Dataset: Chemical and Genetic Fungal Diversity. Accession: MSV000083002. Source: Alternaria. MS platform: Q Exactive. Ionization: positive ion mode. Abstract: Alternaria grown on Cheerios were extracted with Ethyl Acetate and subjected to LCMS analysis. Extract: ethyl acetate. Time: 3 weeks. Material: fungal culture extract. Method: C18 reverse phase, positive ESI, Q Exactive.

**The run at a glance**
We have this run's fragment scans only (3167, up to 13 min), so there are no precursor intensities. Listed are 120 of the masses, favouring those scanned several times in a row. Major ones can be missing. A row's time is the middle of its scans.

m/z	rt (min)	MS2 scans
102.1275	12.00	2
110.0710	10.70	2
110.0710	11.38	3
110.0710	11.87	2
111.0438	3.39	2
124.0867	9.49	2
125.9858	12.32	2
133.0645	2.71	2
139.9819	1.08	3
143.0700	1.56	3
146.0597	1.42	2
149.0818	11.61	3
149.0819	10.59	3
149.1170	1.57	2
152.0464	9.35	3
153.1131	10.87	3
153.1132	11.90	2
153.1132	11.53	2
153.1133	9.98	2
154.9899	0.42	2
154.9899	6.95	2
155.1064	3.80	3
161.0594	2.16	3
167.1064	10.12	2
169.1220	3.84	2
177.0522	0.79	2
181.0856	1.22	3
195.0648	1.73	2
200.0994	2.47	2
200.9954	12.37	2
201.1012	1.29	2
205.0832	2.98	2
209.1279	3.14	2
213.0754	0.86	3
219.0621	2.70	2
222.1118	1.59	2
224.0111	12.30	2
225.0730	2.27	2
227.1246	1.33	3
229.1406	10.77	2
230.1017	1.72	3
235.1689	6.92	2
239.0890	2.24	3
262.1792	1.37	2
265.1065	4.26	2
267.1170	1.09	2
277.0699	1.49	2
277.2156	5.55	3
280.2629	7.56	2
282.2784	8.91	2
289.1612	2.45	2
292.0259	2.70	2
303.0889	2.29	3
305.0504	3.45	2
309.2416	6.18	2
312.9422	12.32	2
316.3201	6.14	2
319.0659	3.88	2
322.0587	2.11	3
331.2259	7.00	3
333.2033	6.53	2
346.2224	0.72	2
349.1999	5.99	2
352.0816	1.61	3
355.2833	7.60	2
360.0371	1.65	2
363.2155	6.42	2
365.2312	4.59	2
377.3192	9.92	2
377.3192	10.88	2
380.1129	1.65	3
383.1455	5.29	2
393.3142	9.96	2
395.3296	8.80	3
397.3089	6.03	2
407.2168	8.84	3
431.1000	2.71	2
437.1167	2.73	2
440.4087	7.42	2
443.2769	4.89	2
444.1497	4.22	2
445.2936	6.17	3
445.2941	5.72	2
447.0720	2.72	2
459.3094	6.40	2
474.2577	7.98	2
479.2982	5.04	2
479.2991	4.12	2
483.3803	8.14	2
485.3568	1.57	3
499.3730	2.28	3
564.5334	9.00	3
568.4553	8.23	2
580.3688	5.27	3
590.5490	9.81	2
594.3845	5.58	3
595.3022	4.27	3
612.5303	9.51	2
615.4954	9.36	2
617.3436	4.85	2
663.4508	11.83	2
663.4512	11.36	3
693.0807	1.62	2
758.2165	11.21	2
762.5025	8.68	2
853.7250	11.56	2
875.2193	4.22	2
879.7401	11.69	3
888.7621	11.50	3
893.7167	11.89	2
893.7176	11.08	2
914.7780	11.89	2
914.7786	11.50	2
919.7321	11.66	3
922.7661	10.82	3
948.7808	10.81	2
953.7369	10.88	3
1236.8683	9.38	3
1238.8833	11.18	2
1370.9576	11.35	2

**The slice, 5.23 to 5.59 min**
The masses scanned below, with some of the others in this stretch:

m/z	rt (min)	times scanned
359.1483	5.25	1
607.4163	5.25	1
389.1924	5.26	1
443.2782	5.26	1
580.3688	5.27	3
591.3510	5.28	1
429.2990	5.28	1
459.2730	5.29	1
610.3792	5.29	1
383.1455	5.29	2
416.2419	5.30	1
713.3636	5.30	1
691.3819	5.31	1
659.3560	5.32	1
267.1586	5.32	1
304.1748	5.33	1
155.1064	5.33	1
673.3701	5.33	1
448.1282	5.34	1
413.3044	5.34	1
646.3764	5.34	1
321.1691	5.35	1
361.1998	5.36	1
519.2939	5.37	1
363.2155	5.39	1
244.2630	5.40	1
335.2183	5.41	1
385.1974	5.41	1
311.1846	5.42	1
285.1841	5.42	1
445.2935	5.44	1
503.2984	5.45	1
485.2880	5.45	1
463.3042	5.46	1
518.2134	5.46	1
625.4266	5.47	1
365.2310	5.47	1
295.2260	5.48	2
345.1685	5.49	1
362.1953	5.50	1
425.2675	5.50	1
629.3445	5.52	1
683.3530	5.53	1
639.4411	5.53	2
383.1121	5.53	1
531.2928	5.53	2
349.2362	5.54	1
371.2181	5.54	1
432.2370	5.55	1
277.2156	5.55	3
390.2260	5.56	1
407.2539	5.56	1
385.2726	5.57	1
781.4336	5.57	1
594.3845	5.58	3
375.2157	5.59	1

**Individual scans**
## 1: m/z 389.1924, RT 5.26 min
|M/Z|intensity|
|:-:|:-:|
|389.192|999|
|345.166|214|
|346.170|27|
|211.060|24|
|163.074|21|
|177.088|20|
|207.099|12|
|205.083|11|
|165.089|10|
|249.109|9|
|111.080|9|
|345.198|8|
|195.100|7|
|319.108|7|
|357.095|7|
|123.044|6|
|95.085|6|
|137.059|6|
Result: C20H30NaO6+; most likely C20H30O6 as [M+Na]+. No structure assigned. Confidence 0.94.
Fragment ions:
111.080 C7H11O+
165.089 C8H14NaO2+
177.088 C9H14NaO2+
205.083 C10H14NaO3+
207.099 C10H16NaO3+
211.060 C10H11O5+
249.109 C12H18NaO4+
345.166 C18H26NaO5+ (loss of C2H4O)
389.192 precursor

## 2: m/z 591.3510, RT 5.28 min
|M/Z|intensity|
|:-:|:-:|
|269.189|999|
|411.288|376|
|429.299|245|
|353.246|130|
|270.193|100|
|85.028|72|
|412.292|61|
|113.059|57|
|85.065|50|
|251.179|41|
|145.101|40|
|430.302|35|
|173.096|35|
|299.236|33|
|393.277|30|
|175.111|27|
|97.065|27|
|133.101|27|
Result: C33H51O9+; most likely C33H50O9 as [M+H]+. No structure assigned. Confidence 0.98. Likely class: Steroids and steroid derivatives.
Fragment ions:
85.028 C4H5O2+
85.065 C5H9O+
113.059 C6H9O2+
145.101 C11H13+
251.179 C19H23+
269.189 C19H25O+
353.246 C24H33O2+
411.288 C27H39O3+
429.299 C27H41O4+

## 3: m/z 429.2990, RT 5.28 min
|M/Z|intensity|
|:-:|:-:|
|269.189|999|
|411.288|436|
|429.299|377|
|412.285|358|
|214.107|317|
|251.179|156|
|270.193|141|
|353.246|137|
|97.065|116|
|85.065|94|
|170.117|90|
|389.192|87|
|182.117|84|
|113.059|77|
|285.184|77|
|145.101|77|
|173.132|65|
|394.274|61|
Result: C27H41O4+; most likely C27H40O4 as [M+H]+. No structure assigned. Confidence 0.97. Likely class: Steroids and steroid derivatives.
Fragment ions:
85.065 C5H9O+
97.065 C6H9O+
113.059 C6H9O2+
145.101 C11H13+
173.132 C13H17+
251.179 C19H23+
269.189 C19H25O+
285.184 C19H25O2+
353.246 C24H33O2+ (loss of C3H8O2)
411.288 C27H39O3+ (loss of H2O)
429.299 precursor
Structure candidates for C27H40O4 [M+H]+, most likely first:
CC1C2C(CC3C4CCC5=CC(=O)CCC5(C)C4CCC32C)OC12CCC(C)(CO)O2 (in silico): 0.06
CC1C2C(CC3C4CC=C5CC(=O)CCC5(C)C4CCC32C)OC12CCC(C)(O)CO2: 0.04
CC(CCC1OC2CC3C4CCC5=CC(=O)CCC5(C)C4CCC3(C)C2C1C)C(=O)O: 0.04
none of these: 0.86

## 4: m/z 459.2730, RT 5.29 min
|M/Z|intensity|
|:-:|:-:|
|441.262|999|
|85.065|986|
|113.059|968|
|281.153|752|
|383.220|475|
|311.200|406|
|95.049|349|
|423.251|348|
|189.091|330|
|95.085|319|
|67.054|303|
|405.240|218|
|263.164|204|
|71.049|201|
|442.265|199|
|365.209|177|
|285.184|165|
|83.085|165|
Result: The ion is C27H39O6+. Confidence 1.00.
Fragment ions:
67.054 C5H7+
71.049 C4H7O+
83.085 C6H11+
85.065 C5H9O+
95.049 C6H7O+
95.085 C7H11+
113.059 C6H9O2+
189.091 C12H13O2+
263.164 C16H23O3+
281.153 C19H21O2+
285.184 C19H25O2+
311.200 C21H27O2+
383.220 C24H31O4+ (loss of C3H8O2)
405.240 C27H33O3+ (loss of 3 H2O)
423.251 C27H35O4+ (loss of 2 H2O)
441.262 C27H37O5+ (loss of H2O)

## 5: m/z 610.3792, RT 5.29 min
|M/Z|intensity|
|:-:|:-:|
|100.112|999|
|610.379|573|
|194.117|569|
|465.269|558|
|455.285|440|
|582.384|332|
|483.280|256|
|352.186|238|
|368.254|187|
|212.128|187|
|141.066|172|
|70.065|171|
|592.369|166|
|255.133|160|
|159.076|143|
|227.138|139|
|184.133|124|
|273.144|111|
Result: C30H52N5O8+; most likely C30H51N5O8 as [M+H]+. No structure assigned. Confidence 0.95. Likely class: Peptidomimetics.
Fragment ions:
70.065 C4H8N+
100.112 C6H14N+
141.066 C6H9N2O2+
159.076 C6H11N2O3+
184.133 C10H18NO2+
194.117 C11H16NO2+
212.128 C11H18NO3+
227.138 C11H19N2O3+
255.133 C12H19N2O4+
273.144 C12H21N2O5+
352.186 C17H26N3O5+
368.254 C19H34N3O4+
455.285 C22H39N4O6+
465.269 C23H37N4O6+
483.280 C23H39N4O7+
582.384 C29H52N5O7+ (loss of CO)
592.369 C30H50N5O7+ (loss of H2O)
610.379 precursor

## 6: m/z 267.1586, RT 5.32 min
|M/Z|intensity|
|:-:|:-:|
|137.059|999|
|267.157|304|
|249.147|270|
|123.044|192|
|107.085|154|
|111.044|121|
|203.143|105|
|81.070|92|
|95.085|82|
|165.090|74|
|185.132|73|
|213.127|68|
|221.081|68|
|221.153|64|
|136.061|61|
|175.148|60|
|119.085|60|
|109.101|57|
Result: The ion is C15H23O4+. Confidence 1.00.
Fragment ions:
81.070 C6H9+
95.085 C7H11+
107.085 C8H11+
109.101 C8H13+
111.044 C6H7O2+
119.085 C9H11+
123.044 C7H7O2+
137.059 C8H9O2+
165.090 C10H13O2+
175.148 C13H19+ (loss of C2H4O4)
185.132 C14H17+
203.143 C14H19O+ (loss of CH2O2 + H2O)
213.127 C15H17O+ (loss of 3 H2O)
221.153 C14H21O2+ (loss of CH2O2)
249.147 C15H21O3+ (loss of H2O)
267.157 precursor

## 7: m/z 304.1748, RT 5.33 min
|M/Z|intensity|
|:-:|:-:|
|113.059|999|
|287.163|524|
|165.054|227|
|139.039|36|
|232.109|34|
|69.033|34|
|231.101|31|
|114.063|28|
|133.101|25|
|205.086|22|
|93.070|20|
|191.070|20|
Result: C14H26NO6+; most likely C14H22O6 as [M+NH4]+. No structure assigned. Confidence 0.94.
Fragment ions:
113.059 C6H9O2+
165.054 C9H9O3+
Structure candidates for C14H22O6 [M+NH4]+, most likely first:
C=C(C)C(=O)OCCOCCOCCOC(=O)C(=C)C: 0.49
none of these: 0.51

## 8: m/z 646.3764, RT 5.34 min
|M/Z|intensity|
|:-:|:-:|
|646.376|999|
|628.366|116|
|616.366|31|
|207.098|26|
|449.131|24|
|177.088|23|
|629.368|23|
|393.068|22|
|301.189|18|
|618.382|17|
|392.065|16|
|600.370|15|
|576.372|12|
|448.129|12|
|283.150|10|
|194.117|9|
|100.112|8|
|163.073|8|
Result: C31H53N5NaO8+; most likely C31H53N5O8 as [M+Na]+. No structure assigned. Confidence 0.96. Likely class: Peptidomimetics.
Fragment ions:
100.112 C6H14N+
163.073 C8H12NaO2+
177.088 C9H14NaO2+
194.117 C11H16NO2+
207.098 C10H16NaO3+
283.150 C10H23N2O7+
301.189 C16H26N2NaO2+
576.372 C28H51N5NaO6+ (loss of C3H2O2)
600.370 C30H51N5NaO6+ (loss of CH2O2)
616.366 C30H51N5NaO7+ (loss of CH2O)
618.382 C30H53N5NaO7+ (loss of CO)
628.366 C31H51N5NaO7+ (loss of H2O)
646.376 precursor

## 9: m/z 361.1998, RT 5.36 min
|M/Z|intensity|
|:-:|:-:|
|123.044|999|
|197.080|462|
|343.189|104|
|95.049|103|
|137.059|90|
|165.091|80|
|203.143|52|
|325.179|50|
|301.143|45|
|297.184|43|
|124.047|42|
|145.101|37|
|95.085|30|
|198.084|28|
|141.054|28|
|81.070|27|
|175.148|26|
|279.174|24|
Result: The ion is C21H29O5+. Confidence 1.00. Likely class: Prenol lipids.
Fragment ions:
95.049 C6H7O+
123.044 C7H7O2+
137.059 C8H9O2+
165.091 C10H13O2+
197.080 C10H13O4+
203.143 C14H19O+
297.184 C20H25O2+ (loss of CH2O2 + H2O)
301.143 C18H21O4+ (loss of C3H8O)
325.179 C21H25O3+ (loss of 2 H2O)
343.189 C21H27O4+ (loss of H2O)

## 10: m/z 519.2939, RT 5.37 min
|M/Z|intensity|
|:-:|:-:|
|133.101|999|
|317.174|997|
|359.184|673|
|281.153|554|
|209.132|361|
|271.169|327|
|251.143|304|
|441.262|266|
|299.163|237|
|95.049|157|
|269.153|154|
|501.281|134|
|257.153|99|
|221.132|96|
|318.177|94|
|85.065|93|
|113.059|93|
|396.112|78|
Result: The ion is C29H43O8+. Confidence 0.99. Likely class: Steroids and steroid derivatives.
Fragment ions:
85.065 C5H9O+
95.049 C6H7O+
113.059 C6H9O2+
133.101 C10H13+
209.132 C16H17+
221.132 C17H17+
251.143 C18H19O+
257.153 C17H21O2+
269.153 C18H21O2+
271.169 C18H23O2+
281.153 C19H21O2+
299.163 C19H23O3+
317.174 C19H25O4+
359.184 C21H27O5+
441.262 C27H37O5+ (loss of C2H6O3)

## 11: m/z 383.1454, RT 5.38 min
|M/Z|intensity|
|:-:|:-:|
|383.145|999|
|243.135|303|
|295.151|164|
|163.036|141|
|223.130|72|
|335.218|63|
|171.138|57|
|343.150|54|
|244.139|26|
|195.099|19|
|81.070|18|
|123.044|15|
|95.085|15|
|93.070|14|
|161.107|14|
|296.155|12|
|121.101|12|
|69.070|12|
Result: C20H24NaO6+; most likely C20H24O6 as [M+Na]+. No structure assigned. Confidence 0.94.
Fragment ions:
81.070 C6H9+
93.070 C7H9+
95.085 C7H11+
123.044 C7H7O2+
163.036 C7H8NaO3+
171.138 C10H19O2+
195.099 C9H16NaO3+
243.135 C14H20NaO2+
383.145 precursor

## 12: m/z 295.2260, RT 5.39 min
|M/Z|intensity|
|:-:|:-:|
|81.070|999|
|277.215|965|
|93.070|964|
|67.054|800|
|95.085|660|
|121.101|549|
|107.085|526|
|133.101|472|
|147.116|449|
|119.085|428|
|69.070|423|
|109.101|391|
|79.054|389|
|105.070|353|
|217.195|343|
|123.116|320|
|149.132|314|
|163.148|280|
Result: The ion is C18H31O3+. Confidence 1.00.
Fragment ions:
67.054 C5H7+
69.070 C5H9+
79.054 C6H7+
81.070 C6H9+
93.070 C7H9+
95.085 C7H11+
105.070 C8H9+
107.085 C8H11+
109.101 C8H13+
119.085 C9H11+
121.101 C9H13+
123.116 C9H15+
133.101 C10H13+
147.116 C11H15+
149.132 C11H17+
163.148 C12H19+
217.195 C16H25+ (loss of C2H6O3)
277.215 C18H29O2+ (loss of H2O)

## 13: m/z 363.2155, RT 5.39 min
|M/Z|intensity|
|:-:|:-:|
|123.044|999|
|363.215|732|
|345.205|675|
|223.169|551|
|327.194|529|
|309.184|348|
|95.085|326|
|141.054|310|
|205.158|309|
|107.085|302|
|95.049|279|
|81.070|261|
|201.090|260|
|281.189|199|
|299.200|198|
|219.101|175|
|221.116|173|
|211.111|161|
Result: C21H31O5+; most likely C21H30O5 as [M+H]+. No structure assigned. Confidence 0.97. Likely class: Prenol lipids.
Fragment ions:
81.070 C6H9+
95.049 C6H7O+
95.085 C7H11+
107.085 C8H11+
123.044 C7H7O2+
141.054 C7H9O3+
201.090 C13H13O2+
205.158 C14H21O+
219.101 C13H15O3+
221.116 C13H17O3+
223.169 C14H23O2+
281.189 C20H25O+
299.200 C20H27O2+ (loss of CH2O2 + H2O)
309.184 C21H25O2+ (loss of 3 H2O)
327.194 C21H27O3+ (loss of 2 H2O)
345.205 C21H29O4+ (loss of H2O)
363.215 precursor
Structure candidates for C21H30O5 [M+H]+, most likely first:
Tricycloalternarene K, CC(CCCC(C)C1=CCC2(C)OC3=C(CC12)C(=O)CCC3O)C(=O)O: 0.08
CC(CCCC(C)C1=CCC2(C)OC3=C(CC12)C(=O)C(O)CC3)C(=O)O: 0.04
CC(C=O)=CCCC(C)C1=CCC(C)(O)C1CC1=C(O)CCC(O)C1=O: 0.03
none of these: 0.85

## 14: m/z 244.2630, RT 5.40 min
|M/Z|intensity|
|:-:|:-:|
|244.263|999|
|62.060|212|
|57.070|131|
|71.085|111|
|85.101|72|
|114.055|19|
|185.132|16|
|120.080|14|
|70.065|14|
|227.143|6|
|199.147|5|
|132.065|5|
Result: C15H34NO+; most likely C15H33NO as [M+H]+. No structure assigned. Confidence 0.98.
Fragment ions:
57.070 C4H9+
62.060 C2H8NO+
70.065 C4H8N+
71.085 C5H11+
85.101 C6H13+
244.263 precursor
Structure candidates for C15H33NO [M+H]+, most likely first:
2-(tridecan-2-ylamino)ethanol, CCCCCCCCCCCC(C)NCCO: 0.16
none of these: 0.84

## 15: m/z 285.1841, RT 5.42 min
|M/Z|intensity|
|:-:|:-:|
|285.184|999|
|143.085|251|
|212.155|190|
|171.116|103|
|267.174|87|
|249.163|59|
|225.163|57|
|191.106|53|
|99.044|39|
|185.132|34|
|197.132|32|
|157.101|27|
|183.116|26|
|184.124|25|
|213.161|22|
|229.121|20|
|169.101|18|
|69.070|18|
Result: The ion is C19H25O2+. Confidence 0.96.
Fragment ions:
69.070 C5H9+
99.044 C5H7O2+
143.085 C11H11+
157.101 C12H13+
169.101 C13H13+
171.116 C13H15+
183.116 C14H15+
185.132 C14H17+
191.106 C12H15O2+ (loss of C7H10)
197.132 C15H17+ (loss of C4H8O2)
212.155 C16H20+•
225.163 C17H21+ (loss of C2H4O2)
229.121 C15H17O2+ (loss of C4H8)
249.163 C19H21+ (loss of 2 H2O)
267.174 C19H23O+ (loss of H2O)
285.184 precursor

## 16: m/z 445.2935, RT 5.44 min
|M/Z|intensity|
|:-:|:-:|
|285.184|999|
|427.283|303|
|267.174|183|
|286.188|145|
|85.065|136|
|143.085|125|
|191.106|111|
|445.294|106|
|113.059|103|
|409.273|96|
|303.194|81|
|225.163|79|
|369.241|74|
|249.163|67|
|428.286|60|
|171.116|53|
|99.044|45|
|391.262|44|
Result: The ion is C27H41O5+. Confidence 1.00. Likely class: Steroids and steroid derivatives.
Fragment ions:
85.065 C5H9O+
99.044 C5H7O2+
113.059 C6H9O2+
143.085 C11H11+
171.116 C13H15+
191.106 C12H15O2+
225.163 C17H21+
267.174 C19H23O+
285.184 C19H25O2+
303.194 C19H27O3+
369.241 C24H33O3+ (loss of C3H8O2)
391.262 C27H35O2+ (loss of 3 H2O)
409.273 C27H37O3+ (loss of 2 H2O)
427.283 C27H39O4+ (loss of H2O)
445.294 precursor

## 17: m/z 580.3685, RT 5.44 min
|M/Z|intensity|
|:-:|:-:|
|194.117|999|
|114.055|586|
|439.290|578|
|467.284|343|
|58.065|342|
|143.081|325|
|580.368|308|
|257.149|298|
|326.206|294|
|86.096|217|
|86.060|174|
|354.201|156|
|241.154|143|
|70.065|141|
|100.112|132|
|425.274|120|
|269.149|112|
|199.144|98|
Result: The ion is C29H50N5O7+. Confidence 1.00. Likely class: Peptidomimetics.
Fragment ions:
58.065 C3H8N+
70.065 C4H8N+
86.060 C4H8NO+
86.096 C5H12N+
100.112 C6H14N+
114.055 C5H8NO2+
143.081 C6H11N2O2+
194.117 C11H16NO2+
199.144 C10H19N2O2+
241.154 C12H21N2O3+
257.149 C12H21N2O4+
269.149 C13H21N2O4+
326.206 C16H28N3O4+
354.201 C17H28N3O5+
425.274 C21H37N4O5+
439.290 C22H39N4O5+
467.284 C23H39N4O6+
580.368 precursor

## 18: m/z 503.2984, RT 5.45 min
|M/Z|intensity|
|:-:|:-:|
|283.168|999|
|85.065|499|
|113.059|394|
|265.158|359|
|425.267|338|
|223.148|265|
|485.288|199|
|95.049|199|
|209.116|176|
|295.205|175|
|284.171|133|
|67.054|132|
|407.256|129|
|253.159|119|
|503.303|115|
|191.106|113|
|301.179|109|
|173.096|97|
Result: The ion is C29H43O7+. Confidence 1.00.
Fragment ions:
67.054 C5H7+
85.065 C5H9O+
95.049 C6H7O+
113.059 C6H9O2+
173.096 C12H13O+
191.106 C12H15O2+
209.116 C12H17O3+
223.148 C17H19+
253.159 C18H21O+
265.158 C19H21O+
283.168 C19H23O2+
295.205 C21H27O+
301.179 C19H25O3+
407.256 C27H35O3+
425.267 C27H37O4+ (loss of C2H6O3)
485.288 C29H41O6+ (loss of H2O)
503.303 precursor

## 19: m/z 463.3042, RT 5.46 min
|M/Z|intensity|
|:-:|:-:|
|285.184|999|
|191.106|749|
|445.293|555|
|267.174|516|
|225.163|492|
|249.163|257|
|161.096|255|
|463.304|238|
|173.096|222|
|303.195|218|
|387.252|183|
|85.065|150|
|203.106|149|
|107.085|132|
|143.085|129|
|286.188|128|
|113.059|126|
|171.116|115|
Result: The ion is C27H43O6+. Confidence 1.00. Likely class: Steroids and steroid derivatives.
Fragment ions:
85.065 C5H9O+
107.085 C8H11+
113.059 C6H9O2+
143.085 C11H11+
161.096 C11H13O+
171.116 C13H15+
173.096 C12H13O+
191.106 C12H15O2+
203.106 C13H15O2+
225.163 C17H21+
249.163 C19H21+
285.184 C19H25O2+
303.195 C19H27O3+
387.252 C24H35O4+ (loss of C3H8O2)
445.293 C27H41O5+ (loss of H2O)
463.304 precursor

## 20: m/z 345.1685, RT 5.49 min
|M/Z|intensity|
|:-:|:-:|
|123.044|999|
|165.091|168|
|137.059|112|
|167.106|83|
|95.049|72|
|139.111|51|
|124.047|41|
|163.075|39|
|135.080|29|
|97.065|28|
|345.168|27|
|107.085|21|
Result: The ion is C20H25O5+. Confidence 1.00.
Fragment ions:
95.049 C6H7O+
123.044 C7H7O2+
137.059 C8H9O2+
139.111 C9H15O+
165.091 C10H13O2+
167.106 C10H15O2+
345.168 precursor

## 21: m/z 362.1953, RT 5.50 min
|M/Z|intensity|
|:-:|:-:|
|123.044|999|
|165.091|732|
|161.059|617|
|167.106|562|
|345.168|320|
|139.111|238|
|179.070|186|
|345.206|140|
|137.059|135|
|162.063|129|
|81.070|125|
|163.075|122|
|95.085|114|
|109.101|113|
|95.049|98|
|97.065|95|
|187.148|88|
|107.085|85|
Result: C20H28NO5+; most likely C20H24O5 as [M+NH4]+. No structure assigned. Confidence 0.97.
Fragment ions:
81.070 C6H9+
95.049 C6H7O+
95.085 C7H11+
97.065 C6H9O+
107.085 C8H11+
109.101 C8H13+
123.044 C7H7O2+
137.059 C8H9O2+
139.111 C9H15O+
161.059 C10H9O2+
163.075 C10H11O2+
165.091 C10H13O2+
167.106 C10H15O2+
179.070 C10H11O3+
187.148 C14H19+
345.168 C20H25O5+ (loss of NH3)

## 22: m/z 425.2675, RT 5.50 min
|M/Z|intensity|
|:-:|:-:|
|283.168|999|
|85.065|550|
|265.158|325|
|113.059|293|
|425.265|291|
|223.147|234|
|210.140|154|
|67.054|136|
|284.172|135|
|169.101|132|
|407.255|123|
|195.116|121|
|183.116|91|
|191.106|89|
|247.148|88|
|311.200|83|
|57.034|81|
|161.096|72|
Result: The ion is C27H37O4+. Confidence 1.00.
Fragment ions:
57.034 C3H5O+
67.054 C5H7+
85.065 C5H9O+
113.059 C6H9O2+
161.096 C11H13O+
169.101 C13H13+
183.116 C14H15+
191.106 C12H15O2+
195.116 C15H15+
210.140 C16H18+•
223.147 C17H19+
247.148 C19H19+
265.158 C19H21O+
283.168 C19H23O2+
311.200 C21H27O2+
425.265 precursor

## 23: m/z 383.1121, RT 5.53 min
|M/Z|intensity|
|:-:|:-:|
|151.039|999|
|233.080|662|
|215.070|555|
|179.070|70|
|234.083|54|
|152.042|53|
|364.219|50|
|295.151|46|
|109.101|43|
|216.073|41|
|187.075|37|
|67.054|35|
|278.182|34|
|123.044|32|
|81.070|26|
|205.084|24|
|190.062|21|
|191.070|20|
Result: [M+H]+ of C21H18O7; best candidate, uncertain: mitorubrin, CC=CC1=CC2=CC(=O)C(C)(OC(=O)c3c(C)cc(O)cc3O)C(=O)C2=CO1. Confidence 0.55.
Fragment ions:
151.039 C8H7O3+
179.070 C10H11O3+
215.070 C13H11O3+
233.080 C13H13O4+
Structure candidates, most likely first:
mitorubrin, CC=CC1=CC2=CC(=O)C(C)(OC(=O)c3c(C)cc(O)cc3O)C(=O)C2=CO1 as [M+H]+: 0.55
Purpurquinone C, CC=CC1=CC2=CC(=O)C(C)(OC(=O)c3c(C)cc(O)cc3O)C(=O)C2(O)CO1 as [M+H-H2O]+: 0.03
Talaraculone F, Cc1cc(O)cc(O)c1C(=O)OC1C2=COC(C=CCO)=CC2=CC(=O)C1(C)O as [M+H-H2O]+: 0.03
none of these: 0.39

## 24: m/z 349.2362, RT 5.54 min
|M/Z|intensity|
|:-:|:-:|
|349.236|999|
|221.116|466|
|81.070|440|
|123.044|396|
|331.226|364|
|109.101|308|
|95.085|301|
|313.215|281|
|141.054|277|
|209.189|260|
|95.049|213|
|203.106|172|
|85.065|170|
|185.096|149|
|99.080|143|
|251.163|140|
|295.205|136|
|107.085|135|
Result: The ion is C21H33O4+. Confidence 1.00. Likely class: Prenol lipids.
Fragment ions:
81.070 C6H9+
85.065 C5H9O+
95.049 C6H7O+
95.085 C7H11+
99.080 C6H11O+
107.085 C8H11+
109.101 C8H13+
123.044 C7H7O2+
141.054 C7H9O3+
185.096 C13H13O+
203.106 C13H15O2+
209.189 C14H25O+
221.116 C13H17O3+
251.163 C15H23O3+ (loss of C6H10O)
295.205 C21H27O+ (loss of 3 H2O)
313.215 C21H29O2+ (loss of 2 H2O)
331.226 C21H31O3+ (loss of H2O)
349.236 precursor

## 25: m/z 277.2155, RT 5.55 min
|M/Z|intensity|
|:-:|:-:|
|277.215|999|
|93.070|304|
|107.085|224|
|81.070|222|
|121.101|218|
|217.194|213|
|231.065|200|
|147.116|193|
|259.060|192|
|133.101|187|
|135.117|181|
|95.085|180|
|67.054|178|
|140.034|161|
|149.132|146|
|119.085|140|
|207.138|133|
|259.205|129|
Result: The ion is C18H29O2+. Confidence 1.00.
Fragment ions:
67.054 C5H7+
81.070 C6H9+
93.070 C7H9+
95.085 C7H11+
107.085 C8H11+
119.085 C9H11+
121.101 C9H13+
133.101 C10H13+
135.117 C10H15+
147.116 C11H15+
149.132 C11H17+
207.138 C13H19O2+ (loss of C5H10)
217.194 C16H25+ (loss of C2H4O2)
259.205 C18H27O+ (loss of H2O)
277.215 precursor

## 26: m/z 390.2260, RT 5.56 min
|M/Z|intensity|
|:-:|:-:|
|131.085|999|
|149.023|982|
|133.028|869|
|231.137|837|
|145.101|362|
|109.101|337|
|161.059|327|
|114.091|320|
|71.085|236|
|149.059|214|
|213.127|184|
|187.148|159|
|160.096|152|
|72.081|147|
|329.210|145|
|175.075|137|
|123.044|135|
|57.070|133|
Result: The ion is C22H32NO5+. Confidence 1.00. Likely class: Naphthofurans.
Fragment ions:
57.070 C4H9+
71.085 C5H11+
72.081 C4H10N+
109.101 C8H13+
114.091 C6H12NO+
123.044 C7H7O2+
131.085 C10H11+
133.028 C8H5O2+
145.101 C11H13+
149.023 C8H5O3+
149.059 C9H9O2+
160.096 C7H14NO3+
161.059 C10H9O2+
175.075 C11H11O2+
187.148 C14H19+
213.127 C15H17O+
231.137 C15H19O2+
329.210 C21H29O3+ (loss of CH3NO2)

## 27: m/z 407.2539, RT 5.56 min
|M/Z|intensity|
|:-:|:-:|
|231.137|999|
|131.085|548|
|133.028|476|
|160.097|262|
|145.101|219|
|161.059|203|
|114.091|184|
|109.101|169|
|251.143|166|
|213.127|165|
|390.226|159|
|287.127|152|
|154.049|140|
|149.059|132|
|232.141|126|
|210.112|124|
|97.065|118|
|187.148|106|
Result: [M+NH4]+ of C22H31NO5; best candidate, uncertain: Purpuride D, CC(=O)NC(C(=O)OC1CCC(C)(C)C2C=CC3=C(COC3=O)C12C)C(C)C. Confidence 0.65.
Fragment ions:
97.065 C6H9O+
109.101 C8H13+
114.091 C6H12NO+
131.085 C10H11+
133.028 C8H5O2+
145.101 C11H13+
149.059 C9H9O2+
154.049 C7H8NO3+
160.097 C7H14NO3+
161.059 C10H9O2+
187.148 C14H19+
210.112 C11H16NO3+
213.127 C15H17O+
231.137 C15H19O2+
390.226 C22H32NO5+ (loss of NH3)
Structure candidates for C22H31NO5 [M+NH4]+, most likely first:
Purpuride D, CC(=O)NC(C(=O)OC1CCC(C)(C)C2C=CC3=C(COC3=O)C12C)C(C)C: 0.65
none of these: 0.35

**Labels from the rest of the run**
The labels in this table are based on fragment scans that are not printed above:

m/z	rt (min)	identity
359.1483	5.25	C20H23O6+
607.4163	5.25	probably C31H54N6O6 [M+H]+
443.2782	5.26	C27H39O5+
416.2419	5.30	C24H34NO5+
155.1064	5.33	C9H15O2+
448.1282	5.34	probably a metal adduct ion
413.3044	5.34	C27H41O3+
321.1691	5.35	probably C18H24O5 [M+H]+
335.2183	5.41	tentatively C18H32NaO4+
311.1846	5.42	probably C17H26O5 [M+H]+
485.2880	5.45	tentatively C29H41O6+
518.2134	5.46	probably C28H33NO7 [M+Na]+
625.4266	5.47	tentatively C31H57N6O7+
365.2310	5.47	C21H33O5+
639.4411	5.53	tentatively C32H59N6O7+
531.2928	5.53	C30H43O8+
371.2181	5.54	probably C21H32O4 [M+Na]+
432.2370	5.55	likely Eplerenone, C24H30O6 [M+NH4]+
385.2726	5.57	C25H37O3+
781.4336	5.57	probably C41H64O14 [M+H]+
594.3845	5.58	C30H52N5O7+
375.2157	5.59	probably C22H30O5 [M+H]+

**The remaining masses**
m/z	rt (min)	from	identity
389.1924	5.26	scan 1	probably C20H30O6 [M+Na]+
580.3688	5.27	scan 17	C29H50N5O7+
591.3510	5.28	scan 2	probably C33H50O9 [M+H]+, in a PEG-type series, so probably a contaminant
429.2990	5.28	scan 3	probably C27H40O4 [M+H]+
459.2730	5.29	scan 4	C27H39O6+, in a PEG-type series, so probably a contaminant
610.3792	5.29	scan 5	probably C30H51N5O8 [M+H]+
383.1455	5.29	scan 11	probably C20H24O6 [M+Na]+
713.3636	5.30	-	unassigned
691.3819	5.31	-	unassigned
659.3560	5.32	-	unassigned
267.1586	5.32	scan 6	C15H23O4+
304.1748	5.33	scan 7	probably C14H22O6 [M+NH4]+
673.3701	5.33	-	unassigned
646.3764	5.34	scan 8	probably C31H53N5O8 [M+Na]+
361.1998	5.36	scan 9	C21H29O5+
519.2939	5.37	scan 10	C29H43O8+
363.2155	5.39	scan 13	probably C21H30O5 [M+H]+
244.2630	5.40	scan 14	probably C15H33NO [M+H]+
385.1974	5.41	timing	probably [M+Na]+ of the molecule that gives 363.2155 (C21H30O5)
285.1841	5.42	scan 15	C19H25O2+
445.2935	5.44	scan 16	C27H41O5+
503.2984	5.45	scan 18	C29H43O7+, in a PEG-type series, so probably a contaminant
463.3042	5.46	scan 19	C27H43O6+
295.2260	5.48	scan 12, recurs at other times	C18H31O3+ (perhaps background, or a peak's tail)
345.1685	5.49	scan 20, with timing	probably [M+H]+ of the molecule that gives 362.1953 (C20H24O5)
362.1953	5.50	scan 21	probably C20H24O5 [M+NH4]+
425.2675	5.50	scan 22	C27H37O4+
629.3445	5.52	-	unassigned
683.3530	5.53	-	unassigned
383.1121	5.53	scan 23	tentatively mitorubrin, C21H18O7 [M+H]+
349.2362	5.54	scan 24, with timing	probably [M+H]+ of the molecule that gives 371.2181 (C21H32O4)
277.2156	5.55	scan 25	C18H29O2+
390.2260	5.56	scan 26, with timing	probably [M+H]+ of the molecule that gives 407.2539 (tentatively Purpuride D)
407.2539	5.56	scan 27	tentatively Purpuride D, C22H31NO5 [M+NH4]+

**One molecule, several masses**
- At 5.39 min, 2 masses probably come from one molecule, C21H30O5: 363.2155 [M+H]+ and 385.1974 [M+Na]+.
- At 5.50 min, 2 masses probably come from one molecule, C20H24O5: 362.1953 [M+NH4]+ and 345.1685 [M+H]+.
- At 5.54 min, 2 masses probably come from one molecule, C21H32O4: 371.2181 [M+Na]+ and 349.2362 [M+H]+.
- At 5.56 min, 2 masses probably come from one molecule, tentatively Purpuride D (C22H31NO5): 407.2539 [M+NH4]+ and 390.2260 [M+H]+.